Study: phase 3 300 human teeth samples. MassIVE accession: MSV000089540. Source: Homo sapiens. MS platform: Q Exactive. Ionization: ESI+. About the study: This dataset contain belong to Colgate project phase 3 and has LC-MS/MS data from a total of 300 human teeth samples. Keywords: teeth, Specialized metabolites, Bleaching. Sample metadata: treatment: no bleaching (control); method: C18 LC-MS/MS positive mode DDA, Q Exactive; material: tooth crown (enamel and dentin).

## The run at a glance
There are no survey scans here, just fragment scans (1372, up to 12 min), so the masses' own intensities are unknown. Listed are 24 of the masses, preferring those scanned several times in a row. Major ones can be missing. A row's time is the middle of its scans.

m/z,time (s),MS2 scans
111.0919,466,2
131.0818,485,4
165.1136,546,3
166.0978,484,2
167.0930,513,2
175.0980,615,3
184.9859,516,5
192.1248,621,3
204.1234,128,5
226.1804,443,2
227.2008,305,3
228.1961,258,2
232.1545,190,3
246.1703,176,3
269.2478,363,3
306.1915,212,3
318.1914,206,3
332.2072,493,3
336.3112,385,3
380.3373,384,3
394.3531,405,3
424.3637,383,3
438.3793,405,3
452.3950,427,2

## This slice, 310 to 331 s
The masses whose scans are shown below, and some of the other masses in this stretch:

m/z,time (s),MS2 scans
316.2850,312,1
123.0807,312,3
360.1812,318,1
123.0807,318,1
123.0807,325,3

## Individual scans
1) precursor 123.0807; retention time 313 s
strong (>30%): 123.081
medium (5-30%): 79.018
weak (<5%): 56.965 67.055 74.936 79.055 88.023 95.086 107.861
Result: Likely formula C8H10O ([M+H]+, ion C8H11O+).
Annotated peaks:
- m/z 123.081 C8H11O+ (precursor)
- m/z 95.086 C7H11+ loss of CO
- m/z 79.055 C6H7+ loss of C2H4O
- m/z 79.018 C5H3O+ loss of C3H8
- m/z 67.055 C5H7+ loss of C3H4O

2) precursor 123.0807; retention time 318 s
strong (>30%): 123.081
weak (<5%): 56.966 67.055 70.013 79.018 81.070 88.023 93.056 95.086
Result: Likely formula C8H10O ([M+H]+, ion C8H11O+).
Possible structures for C8H10O [M+H]+ (probability):
- 2-Phenylethanol, OCCc1ccccc1 0.18
- bicyclo[3.1.1]hept-2-ene-1-carbaldehyde, O=CC12C=CCC(C1)C2 0.03
- something else 0.79
Annotated peaks:
- m/z 123.081 C8H11O+ (precursor)
- m/z 95.086 C7H11+ loss of CO
- m/z 81.070 C6H9+ loss of C2H2O
- m/z 79.018 C5H3O+ loss of C3H8
- m/z 67.055 C5H7+ loss of C3H4O

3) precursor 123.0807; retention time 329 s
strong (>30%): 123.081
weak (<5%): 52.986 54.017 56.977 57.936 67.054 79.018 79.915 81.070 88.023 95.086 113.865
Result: Likely formula C8H10O ([M+H]+, ion C8H11O+).
Possible structures for C8H10O [M+H]+ (probability):
- 2-Phenylethanol, OCCc1ccccc1 0.34
- 3-methylbicyclo[2.2.1]hept-5-en-2-one, CC1C(=O)C2C=CC1C2 0.05
- 4-Methylbenzyl alcohol, Cc1ccc(CO)cc1 0.05
- something else 0.56
Annotated peaks:
- m/z 123.081 C8H11O+ (precursor)
- m/z 95.086 C7H11+ loss of CO
- m/z 81.070 C6H9+ loss of C2H2O
- m/z 79.018 C5H3O+ loss of C3H8
- m/z 67.054 C5H7+ loss of C3H4O

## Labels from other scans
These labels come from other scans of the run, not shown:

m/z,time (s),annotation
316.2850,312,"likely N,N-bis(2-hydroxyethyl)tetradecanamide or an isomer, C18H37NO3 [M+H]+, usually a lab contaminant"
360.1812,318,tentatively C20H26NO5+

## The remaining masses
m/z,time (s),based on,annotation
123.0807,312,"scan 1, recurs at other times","probably C8H10O [M+H]+ (perhaps background, or a peak's tail)"
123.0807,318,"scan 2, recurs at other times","probably C8H10O [M+H]+ (perhaps background, or a peak's tail)"
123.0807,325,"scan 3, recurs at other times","probably C8H10O [M+H]+ (perhaps background, or a peak's tail)"